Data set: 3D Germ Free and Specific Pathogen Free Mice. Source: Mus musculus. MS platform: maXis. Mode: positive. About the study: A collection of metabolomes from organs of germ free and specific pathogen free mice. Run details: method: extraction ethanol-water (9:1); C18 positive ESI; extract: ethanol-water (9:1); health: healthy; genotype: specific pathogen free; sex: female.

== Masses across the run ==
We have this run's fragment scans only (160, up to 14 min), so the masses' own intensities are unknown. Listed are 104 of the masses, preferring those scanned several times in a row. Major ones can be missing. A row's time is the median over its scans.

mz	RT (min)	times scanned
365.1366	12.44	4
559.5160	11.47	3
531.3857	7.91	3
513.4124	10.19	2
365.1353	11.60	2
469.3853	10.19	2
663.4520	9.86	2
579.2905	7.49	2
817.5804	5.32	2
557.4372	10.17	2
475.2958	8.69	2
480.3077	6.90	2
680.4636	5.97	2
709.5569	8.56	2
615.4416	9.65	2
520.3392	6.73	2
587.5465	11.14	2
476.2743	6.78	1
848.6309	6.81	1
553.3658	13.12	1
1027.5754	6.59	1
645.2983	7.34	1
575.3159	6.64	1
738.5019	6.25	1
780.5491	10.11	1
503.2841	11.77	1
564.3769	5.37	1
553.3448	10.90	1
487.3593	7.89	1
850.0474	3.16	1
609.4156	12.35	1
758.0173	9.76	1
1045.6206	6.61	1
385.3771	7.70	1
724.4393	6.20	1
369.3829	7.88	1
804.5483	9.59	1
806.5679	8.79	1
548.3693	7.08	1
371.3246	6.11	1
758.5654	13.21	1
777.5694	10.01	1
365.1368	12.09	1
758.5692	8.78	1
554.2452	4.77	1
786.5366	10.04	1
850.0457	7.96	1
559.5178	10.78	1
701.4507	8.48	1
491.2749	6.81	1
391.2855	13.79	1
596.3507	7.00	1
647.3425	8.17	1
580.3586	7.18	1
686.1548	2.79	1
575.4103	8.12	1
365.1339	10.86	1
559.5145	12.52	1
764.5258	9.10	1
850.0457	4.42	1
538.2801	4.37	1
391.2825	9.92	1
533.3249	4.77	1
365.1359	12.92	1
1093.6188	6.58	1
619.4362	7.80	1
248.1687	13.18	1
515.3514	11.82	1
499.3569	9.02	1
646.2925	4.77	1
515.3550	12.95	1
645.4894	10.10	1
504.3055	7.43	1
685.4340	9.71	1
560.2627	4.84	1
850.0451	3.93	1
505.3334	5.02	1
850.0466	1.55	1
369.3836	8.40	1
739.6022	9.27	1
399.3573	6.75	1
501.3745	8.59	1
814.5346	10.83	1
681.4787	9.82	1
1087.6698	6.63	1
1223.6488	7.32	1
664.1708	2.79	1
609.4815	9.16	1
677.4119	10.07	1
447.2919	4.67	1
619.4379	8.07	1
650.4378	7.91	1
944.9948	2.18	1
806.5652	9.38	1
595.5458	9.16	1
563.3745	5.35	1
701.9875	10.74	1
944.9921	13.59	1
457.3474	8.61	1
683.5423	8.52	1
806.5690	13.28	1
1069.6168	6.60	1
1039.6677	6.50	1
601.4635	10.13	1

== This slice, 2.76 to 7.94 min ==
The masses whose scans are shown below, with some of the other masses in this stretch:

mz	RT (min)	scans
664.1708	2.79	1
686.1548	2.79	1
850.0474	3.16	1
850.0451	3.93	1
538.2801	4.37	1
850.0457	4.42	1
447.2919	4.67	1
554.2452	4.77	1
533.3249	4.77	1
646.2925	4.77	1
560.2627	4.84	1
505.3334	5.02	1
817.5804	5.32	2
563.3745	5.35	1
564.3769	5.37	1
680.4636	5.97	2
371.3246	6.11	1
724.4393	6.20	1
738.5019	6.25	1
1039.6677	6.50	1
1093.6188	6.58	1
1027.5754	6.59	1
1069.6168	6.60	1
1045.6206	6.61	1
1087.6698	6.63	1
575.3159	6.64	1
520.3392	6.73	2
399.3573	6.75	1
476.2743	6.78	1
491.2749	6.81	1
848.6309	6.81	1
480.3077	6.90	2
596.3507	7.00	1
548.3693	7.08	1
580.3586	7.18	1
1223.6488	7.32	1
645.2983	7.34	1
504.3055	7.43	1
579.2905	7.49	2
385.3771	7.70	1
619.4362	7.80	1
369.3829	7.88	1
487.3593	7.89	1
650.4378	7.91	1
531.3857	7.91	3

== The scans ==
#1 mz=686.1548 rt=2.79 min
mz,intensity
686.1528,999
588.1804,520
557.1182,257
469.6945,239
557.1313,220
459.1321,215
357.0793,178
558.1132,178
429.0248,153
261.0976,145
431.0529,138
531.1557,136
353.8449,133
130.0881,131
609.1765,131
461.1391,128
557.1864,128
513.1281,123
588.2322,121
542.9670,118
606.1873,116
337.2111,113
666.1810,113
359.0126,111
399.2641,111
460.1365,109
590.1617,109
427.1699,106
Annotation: Precursor loses HPO3 to 606.1873, H3PO4 to 588.1804. No formula scored well. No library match.

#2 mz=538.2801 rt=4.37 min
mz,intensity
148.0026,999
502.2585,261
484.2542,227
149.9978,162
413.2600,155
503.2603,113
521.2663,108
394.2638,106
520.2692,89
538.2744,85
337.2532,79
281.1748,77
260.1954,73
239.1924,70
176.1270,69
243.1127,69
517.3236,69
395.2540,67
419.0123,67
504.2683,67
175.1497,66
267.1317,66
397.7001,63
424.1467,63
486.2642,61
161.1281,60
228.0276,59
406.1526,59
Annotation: Ion C26H45NNaO7S+, likely [M+Na]+ of C26H45NO7S; structure open. Estimated probability 0.70.
Fragment ions:
  149.9978 = C5H5NNaOS+
  176.1270 = C8H18NO3+
  281.1748 = C16H25O4+
  394.2638 = C19H40NO5S+ (C7H5NaO2 lost)
  413.2600 = C22H39NO4S+•
  520.2692 = C26H43NNaO6S+ (H2O lost)
  538.2744 = precursor

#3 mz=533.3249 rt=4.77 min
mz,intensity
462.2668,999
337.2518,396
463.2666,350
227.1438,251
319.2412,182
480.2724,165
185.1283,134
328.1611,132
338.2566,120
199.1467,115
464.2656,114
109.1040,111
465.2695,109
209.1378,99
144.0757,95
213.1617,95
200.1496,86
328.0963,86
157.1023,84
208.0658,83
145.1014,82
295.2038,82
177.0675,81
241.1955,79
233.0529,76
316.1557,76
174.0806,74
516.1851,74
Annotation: [M+NH4]+ of C26H45NO7S; probably Taurocholic acid, CC(CCC(=O)NCCS(=O)(=O)O)C1CCC2C3C(O)CC4CC(O)CCC4(C)C3CC(O)C12C or a near isomer. Estimated probability 0.75.
Fragment ions:
  145.1014 = C11H13+
  185.1283 = C9H17N2O2+
  209.1378 = C9H21O5+
  227.1438 = C16H19O+
  241.1955 = C18H25+
  295.2038 = C13H31N2O3S+
  328.1611 = C15H24N2O6+•
  462.2668 = C26H40NO4S+
  464.2656 = C22H42NO7S+ (C4H7N lost)

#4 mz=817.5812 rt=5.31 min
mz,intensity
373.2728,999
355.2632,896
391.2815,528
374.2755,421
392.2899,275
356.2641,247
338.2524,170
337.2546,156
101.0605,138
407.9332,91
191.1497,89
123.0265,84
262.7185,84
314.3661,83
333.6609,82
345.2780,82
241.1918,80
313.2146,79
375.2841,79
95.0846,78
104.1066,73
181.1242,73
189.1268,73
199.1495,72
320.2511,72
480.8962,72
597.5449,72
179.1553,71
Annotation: Composition C48H81O10+; not identified further. Estimated probability 0.99.
Fragment ions:
  95.0846 = C7H11+
  101.0605 = C5H9O2+
  189.1268 = C13H17O+
  313.2146 = C21H29O2+
  337.2546 = C24H33O+
  345.2780 = C23H37O2+
  355.2632 = C24H35O2+
  373.2728 = C24H37O3+
  392.2899 = C24H40O4+•
  597.5449 = C37H73O5+

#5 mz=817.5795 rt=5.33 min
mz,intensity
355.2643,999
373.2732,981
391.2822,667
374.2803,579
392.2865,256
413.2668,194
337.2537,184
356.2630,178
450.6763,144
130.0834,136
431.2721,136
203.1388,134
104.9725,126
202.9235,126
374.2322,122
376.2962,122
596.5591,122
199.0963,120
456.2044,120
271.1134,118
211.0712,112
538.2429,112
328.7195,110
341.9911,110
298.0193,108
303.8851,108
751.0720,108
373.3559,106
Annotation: Composition C48H81O10+; not identified further. Estimated probability 0.96.
Fragment ions:
  199.0963 = C10H15O4+
  271.1134 = C20H15O+
  337.2537 = C24H33O+
  355.2643 = C24H35O2+
  373.2732 = C24H37O3+
  374.2803 = C24H38O3+•
  376.2962 = C24H40O3+•
  391.2822 = C24H39O4+
  413.2668 = C26H37O4+
  431.2721 = C33H35+

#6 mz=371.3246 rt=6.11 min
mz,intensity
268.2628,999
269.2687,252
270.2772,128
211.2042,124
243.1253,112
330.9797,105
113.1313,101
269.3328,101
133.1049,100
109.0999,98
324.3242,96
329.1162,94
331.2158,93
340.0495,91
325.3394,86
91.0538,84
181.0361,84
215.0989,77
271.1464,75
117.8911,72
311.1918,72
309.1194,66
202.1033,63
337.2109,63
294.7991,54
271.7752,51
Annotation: Composition C21H43N2O3+; not identified further. A better scan would help confirm this. Estimated probability 0.97.
Fragment ions:
  91.0538 = C7H7+
  268.2628 = C17H34NO+ (C4H9NO2 lost)

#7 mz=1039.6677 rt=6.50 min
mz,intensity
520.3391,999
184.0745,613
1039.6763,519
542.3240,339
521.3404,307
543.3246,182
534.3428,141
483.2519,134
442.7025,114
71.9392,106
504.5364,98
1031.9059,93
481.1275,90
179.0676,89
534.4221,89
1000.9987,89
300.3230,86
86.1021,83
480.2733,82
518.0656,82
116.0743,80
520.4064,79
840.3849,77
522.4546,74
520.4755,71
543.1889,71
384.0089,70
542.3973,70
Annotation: Composition C52H101N2O14P2+; not identified further. This ion alone may not settle the call. Some main peaks are unassigned, so the spectrum may be mixed.

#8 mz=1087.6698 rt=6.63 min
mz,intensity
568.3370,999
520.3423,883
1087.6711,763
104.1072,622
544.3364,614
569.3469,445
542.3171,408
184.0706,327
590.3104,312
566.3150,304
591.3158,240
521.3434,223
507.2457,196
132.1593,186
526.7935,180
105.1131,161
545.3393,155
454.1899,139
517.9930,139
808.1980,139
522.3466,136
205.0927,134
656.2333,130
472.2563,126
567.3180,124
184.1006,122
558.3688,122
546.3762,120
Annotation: Tentative composition C56H101N2O14P2+. This ion alone may not settle the call. Some main peaks are unassigned, so the spectrum may be mixed.

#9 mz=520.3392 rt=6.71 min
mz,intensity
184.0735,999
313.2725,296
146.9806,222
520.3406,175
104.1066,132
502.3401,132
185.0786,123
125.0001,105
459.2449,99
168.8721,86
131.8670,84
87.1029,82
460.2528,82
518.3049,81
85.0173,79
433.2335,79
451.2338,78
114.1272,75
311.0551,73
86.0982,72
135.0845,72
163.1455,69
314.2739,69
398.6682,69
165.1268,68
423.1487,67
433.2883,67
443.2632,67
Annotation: Tentatively the lipid LPC 18:2 (C26H50NO7P, [M+H]+). Estimated probability 0.65.
Fragment ions:
  104.1066 = C5H14NO+
  114.1272 = C7H16N+
  125.0001 = C2H6O4P+
  165.1268 = C11H17O+
  184.0735 = C5H15NO4P+
  313.2725 = C19H37O3+
  433.2335 = C21H38O7P+ (C5H13N lost)
  520.3406 = precursor

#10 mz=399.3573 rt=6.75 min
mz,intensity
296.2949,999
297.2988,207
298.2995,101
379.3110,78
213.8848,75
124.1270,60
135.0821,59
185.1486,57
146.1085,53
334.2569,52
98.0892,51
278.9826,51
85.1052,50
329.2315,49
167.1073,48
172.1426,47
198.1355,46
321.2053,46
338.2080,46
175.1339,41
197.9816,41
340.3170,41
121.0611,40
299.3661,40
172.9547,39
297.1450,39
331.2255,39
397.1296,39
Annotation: Ion C23H47N2O3+, likely [M+H]+ of C23H46N2O3; structure open. Estimated probability 0.90.
Chance of each structure for C23H46N2O3 [M+H]+:
  pendecamaine, CCCCCCCCCCCCCCCC(=O)NCCC[N+](C)(C)CC(=O)[O-] 49%
  other 51%
Fragment ions:
  121.0611 = C3H9N2O3+
  167.1073 = C10H15O2+
  175.1339 = C9H19O3+
  296.2949 = C19H38NO+ (C4H9NO2 lost)

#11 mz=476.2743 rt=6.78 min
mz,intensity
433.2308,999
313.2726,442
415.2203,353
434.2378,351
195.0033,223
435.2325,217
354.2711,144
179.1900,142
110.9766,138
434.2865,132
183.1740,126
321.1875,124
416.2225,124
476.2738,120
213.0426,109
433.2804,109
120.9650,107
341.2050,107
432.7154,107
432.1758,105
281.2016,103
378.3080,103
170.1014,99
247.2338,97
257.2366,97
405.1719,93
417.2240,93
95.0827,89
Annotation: Probably LPE 16:0, C21H44NO7P, as [M+Na]+. Estimated probability 0.75.
Fragment ions:
  183.1740 = C12H23O+
  195.0033 = C3H9NaO6P+
  313.2726 = C19H37O3+ (C2H7NNaO4P lost)
  415.2203 = C19H37NaO6P+ (C2H7NO lost)
  433.2308 = C19H39NaO7P+ (C2H5N lost)
  476.2738 = precursor

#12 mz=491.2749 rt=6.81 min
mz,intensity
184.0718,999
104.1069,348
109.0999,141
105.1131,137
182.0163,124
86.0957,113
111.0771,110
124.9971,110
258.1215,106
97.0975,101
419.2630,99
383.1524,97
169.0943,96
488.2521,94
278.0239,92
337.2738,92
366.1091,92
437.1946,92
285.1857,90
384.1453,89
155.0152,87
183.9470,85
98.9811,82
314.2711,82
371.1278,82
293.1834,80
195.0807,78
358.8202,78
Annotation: Small ions: 104.1069 C5H14NO+, 86.0957 C5H12N+. No formula scored well. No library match.

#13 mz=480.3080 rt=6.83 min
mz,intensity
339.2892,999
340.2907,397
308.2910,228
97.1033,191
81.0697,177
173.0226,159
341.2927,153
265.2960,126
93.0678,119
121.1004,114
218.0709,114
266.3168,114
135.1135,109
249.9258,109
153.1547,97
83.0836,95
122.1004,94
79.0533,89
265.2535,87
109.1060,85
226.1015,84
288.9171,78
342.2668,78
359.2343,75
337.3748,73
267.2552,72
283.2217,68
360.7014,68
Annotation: Fragments are those of a lysophosphatidylethanolamine. Mass fits LPE 18:1, C23H46NO7P, as [M+H]+.
Fragment ions:
  79.0533 = C6H7+
  81.0697 = C6H9+
  121.1004 = C9H13+
  265.2535 = C18H33O+
  339.2892 = C21H39O3+ (C2H8NO4P lost)
  359.2343 = C19H36O4P+ (C4H11NO3 lost)

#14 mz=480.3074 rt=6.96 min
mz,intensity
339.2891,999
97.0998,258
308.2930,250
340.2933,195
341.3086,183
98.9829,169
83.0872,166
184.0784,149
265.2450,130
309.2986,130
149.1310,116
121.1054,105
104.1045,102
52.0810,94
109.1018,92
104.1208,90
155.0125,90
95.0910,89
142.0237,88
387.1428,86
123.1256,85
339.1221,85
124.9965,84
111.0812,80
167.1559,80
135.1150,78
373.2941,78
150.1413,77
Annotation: Composition C23H47NO7P+; not identified further.

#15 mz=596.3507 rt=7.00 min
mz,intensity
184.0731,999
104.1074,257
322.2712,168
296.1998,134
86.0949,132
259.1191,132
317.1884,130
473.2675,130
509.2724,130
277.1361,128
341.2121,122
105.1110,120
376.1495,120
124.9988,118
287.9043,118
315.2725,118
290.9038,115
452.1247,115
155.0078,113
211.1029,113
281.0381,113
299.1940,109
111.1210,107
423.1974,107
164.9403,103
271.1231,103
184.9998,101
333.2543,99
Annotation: Tentative composition C28H55NO10P+. A better scan would help confirm this. Estimated probability 0.72.
Fragment ions:
  104.1074 = C5H14NO+
  184.0731 = C5H15NO4P+
  184.9998 = C7H6O4P+
  259.1191 = C12H19O6+
  333.2543 = C18H38O3P+
  341.2121 = C18H32NO3P+•

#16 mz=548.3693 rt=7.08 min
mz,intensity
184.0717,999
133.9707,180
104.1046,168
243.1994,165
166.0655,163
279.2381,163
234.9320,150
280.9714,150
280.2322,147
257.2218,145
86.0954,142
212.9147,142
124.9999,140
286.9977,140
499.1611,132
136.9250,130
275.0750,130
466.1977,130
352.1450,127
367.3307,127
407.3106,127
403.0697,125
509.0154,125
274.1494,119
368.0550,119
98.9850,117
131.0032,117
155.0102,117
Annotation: Tentative composition C28H55NO7P+.

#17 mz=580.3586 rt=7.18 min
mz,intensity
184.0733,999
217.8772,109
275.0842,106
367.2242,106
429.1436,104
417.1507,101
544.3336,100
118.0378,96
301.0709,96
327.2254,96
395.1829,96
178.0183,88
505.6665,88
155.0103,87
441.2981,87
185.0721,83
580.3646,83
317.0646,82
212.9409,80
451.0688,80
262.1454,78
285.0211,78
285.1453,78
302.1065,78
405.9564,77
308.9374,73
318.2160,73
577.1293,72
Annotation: Tentative composition C28H55NO9P+. A better scan would help confirm this. Estimated probability 0.76.
Fragment ions:
  155.0103 = C3H8O5P+
  184.0733 = C5H15NO4P+
  262.1454 = C15H20NO3+
  285.1453 = C11H26O6P+
  367.2242 = C17H36O6P+
  395.1829 = C17H32O8P+ (C11H23NO lost)
  441.2981 = C21H46O7P+ (C7H9NO2 lost)
  580.3646 = precursor

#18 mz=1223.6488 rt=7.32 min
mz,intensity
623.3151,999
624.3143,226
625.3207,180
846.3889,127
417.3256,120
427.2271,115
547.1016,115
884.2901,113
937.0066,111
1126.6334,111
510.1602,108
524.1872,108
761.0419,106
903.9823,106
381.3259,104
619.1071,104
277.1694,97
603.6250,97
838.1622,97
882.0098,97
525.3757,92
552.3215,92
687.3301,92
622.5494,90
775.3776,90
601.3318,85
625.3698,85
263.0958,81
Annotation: Tentative composition C54H106NaO24P2+. This ion alone may not settle the call. Some main peaks are unassigned, so the spectrum may be mixed.

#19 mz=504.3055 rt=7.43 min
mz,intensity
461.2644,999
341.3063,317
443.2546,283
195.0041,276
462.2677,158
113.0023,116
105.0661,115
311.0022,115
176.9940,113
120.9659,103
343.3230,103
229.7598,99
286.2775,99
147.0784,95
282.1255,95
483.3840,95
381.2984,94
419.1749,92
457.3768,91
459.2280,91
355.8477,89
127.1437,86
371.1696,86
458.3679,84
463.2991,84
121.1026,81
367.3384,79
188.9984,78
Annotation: Tentatively the lipid LPE 18:0 (C23H48NO7P, [M+Na]+). Estimated probability 0.52.
Fragment ions:
  341.3063 = C21H41O3+ (C2H7NNaO4P lost)
  381.2984 = C21H42NaO4+ (C2H6NO3P lost)
  443.2546 = C21H41NaO6P+ (C2H7NO lost)
  461.2644 = C21H43NaO7P+ (C2H5N lost)

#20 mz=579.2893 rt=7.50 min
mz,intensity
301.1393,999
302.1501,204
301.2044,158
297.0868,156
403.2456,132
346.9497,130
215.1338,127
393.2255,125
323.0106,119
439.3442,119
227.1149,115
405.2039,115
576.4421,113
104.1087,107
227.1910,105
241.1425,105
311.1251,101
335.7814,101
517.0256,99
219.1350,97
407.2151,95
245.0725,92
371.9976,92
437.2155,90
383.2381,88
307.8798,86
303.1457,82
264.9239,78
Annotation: Tentative composition C32H44NaO8+. A better scan would help confirm this. Estimated probability 0.78.
Fragment ions:
  219.1350 = C12H20NaO2+
  301.1393 = C16H22NaO4+
  311.1251 = C17H20NaO4+
  383.2381 = C19H36NaO6+ (C13H8O2 lost)

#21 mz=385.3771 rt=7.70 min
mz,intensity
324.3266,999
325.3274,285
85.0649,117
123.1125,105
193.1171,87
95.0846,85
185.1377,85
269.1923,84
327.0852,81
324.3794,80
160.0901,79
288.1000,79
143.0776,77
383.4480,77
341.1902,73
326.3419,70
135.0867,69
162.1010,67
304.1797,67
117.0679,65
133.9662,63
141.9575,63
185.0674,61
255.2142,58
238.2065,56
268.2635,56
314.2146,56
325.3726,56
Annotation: Tentative composition C23H49N2O2+. A better scan would help confirm this. Estimated probability 0.79.
Chance of each structure for C23H48N2O2 [M+H]+:
  N,N-dimethyl-3-(octadecanoylamino)propan-1-amine oxide, CCCCCCCCCCCCCCCCCC(=O)NCCC[N+](C)(C)[O-] 13%
  other 87%
Fragment ions:
  85.0649 = C5H9O+
  95.0846 = C7H11+
  268.2635 = C17H34NO+ (C6H15NO lost)
  324.3266 = C21H42NO+ (C2H7NO lost)
  326.3419 = C21H44NO+ (C2H5NO lost)

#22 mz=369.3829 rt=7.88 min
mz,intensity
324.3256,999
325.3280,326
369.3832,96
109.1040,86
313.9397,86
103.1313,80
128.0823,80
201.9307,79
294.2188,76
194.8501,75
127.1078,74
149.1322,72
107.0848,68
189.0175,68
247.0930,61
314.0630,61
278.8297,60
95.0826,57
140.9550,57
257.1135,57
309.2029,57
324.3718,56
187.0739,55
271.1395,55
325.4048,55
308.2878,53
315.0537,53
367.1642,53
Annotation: Tentative composition C23H49N2O+. Estimated probability 0.87.
Chance of each structure for C23H48N2O [M+H]+:
  Stearamidopropyl dimethylamine, CCCCCCCCCCCCCCCCCC(=O)NCCCN(C)C 46%
  N-[3-(dimethylamino)propyl]-16-methylheptadecanamide, CC(C)CCCCCCCCCCCCCCC(=O)NCCCN(C)C 15%
  N-[1-(dimethylamino)propan-2-yl]octadecanamide, CCCCCCCCCCCCCCCCCC(=O)NC(C)CN(C)C 5%
  other 34%
Fragment ions:
  107.0848 = C8H11+
  149.1322 = C11H17+
  324.3256 = C21H42NO+ (C2H7N lost)
  369.3832 = precursor

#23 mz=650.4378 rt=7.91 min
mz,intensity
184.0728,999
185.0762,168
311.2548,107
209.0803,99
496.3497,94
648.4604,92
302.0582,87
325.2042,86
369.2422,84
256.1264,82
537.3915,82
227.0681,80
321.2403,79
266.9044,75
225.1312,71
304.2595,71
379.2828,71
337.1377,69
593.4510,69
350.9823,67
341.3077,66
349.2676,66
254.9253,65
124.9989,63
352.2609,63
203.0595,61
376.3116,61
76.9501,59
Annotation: Probably PC 25:1;O, C33H64NO9P, as [M+H]+. Estimated probability 0.75.
Fragment ions:
  124.9989 = C2H6O4P+
  184.0728 = C5H15NO4P+
  209.0803 = C11H13O4+
  227.0681 = C7H16O6P+
  352.2609 = C17H39NO4P+
  379.2828 = C23H39O4+
  537.3915 = C28H58O7P+ (C5H7NO2 lost)

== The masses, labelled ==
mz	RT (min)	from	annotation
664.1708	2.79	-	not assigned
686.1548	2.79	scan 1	not assigned
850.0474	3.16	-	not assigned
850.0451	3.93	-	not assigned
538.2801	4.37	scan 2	probably C26H45NO7S [M+Na]+
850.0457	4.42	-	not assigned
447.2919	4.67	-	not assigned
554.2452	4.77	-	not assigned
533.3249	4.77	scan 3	likely Taurocholic acid or an isomer, C26H45NO7S [M+NH4]+
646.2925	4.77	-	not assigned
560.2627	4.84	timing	probably [M+2Na-H]+ of the molecule that gives 533.3249 (likely Taurocholic acid or an isomer)
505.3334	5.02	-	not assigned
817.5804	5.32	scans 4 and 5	C48H81O10+
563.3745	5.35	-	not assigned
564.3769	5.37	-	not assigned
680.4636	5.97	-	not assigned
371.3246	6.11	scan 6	probably C21H43N2O3+
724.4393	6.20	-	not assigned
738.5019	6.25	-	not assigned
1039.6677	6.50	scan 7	probably C52H101N2O14P2+ (the spectrum may be mixed)
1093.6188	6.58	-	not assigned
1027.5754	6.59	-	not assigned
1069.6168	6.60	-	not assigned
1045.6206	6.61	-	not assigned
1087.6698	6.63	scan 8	tentatively C56H101N2O14P2+ (the spectrum may be mixed)
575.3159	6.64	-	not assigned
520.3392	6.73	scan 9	tentatively LPC 18:2, C26H50NO7P [M+H]+
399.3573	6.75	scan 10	probably C23H46N2O3 [M+H]+
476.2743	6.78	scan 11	likely LPE 16:0, C21H44NO7P [M+Na]+
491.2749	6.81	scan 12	not assigned
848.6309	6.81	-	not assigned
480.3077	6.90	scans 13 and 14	LPE 18:1, C23H46NO7P [M+H]+
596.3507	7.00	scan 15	tentatively C28H55NO10P+
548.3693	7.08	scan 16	tentatively C28H55NO7P+
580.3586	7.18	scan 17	tentatively C28H55NO9P+
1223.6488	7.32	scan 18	tentatively C54H106NaO24P2+ (the spectrum may be mixed)
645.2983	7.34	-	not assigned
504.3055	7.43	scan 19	tentatively LPE 18:0, C23H48NO7P [M+Na]+
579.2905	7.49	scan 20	tentatively C32H44NaO8+
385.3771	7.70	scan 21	tentatively C23H49N2O2+
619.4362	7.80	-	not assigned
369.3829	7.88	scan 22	tentatively C23H49N2O+
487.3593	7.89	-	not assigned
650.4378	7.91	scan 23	likely PC 25:1;O, C33H64NO9P [M+H]+
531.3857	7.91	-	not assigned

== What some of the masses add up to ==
- At 4.77 min, 2 masses probably come from one molecule, likely Taurocholic acid or an isomer (C26H45NO7S): 533.3249 [M+NH4]+ and 560.2627 [M+2Na-H]+.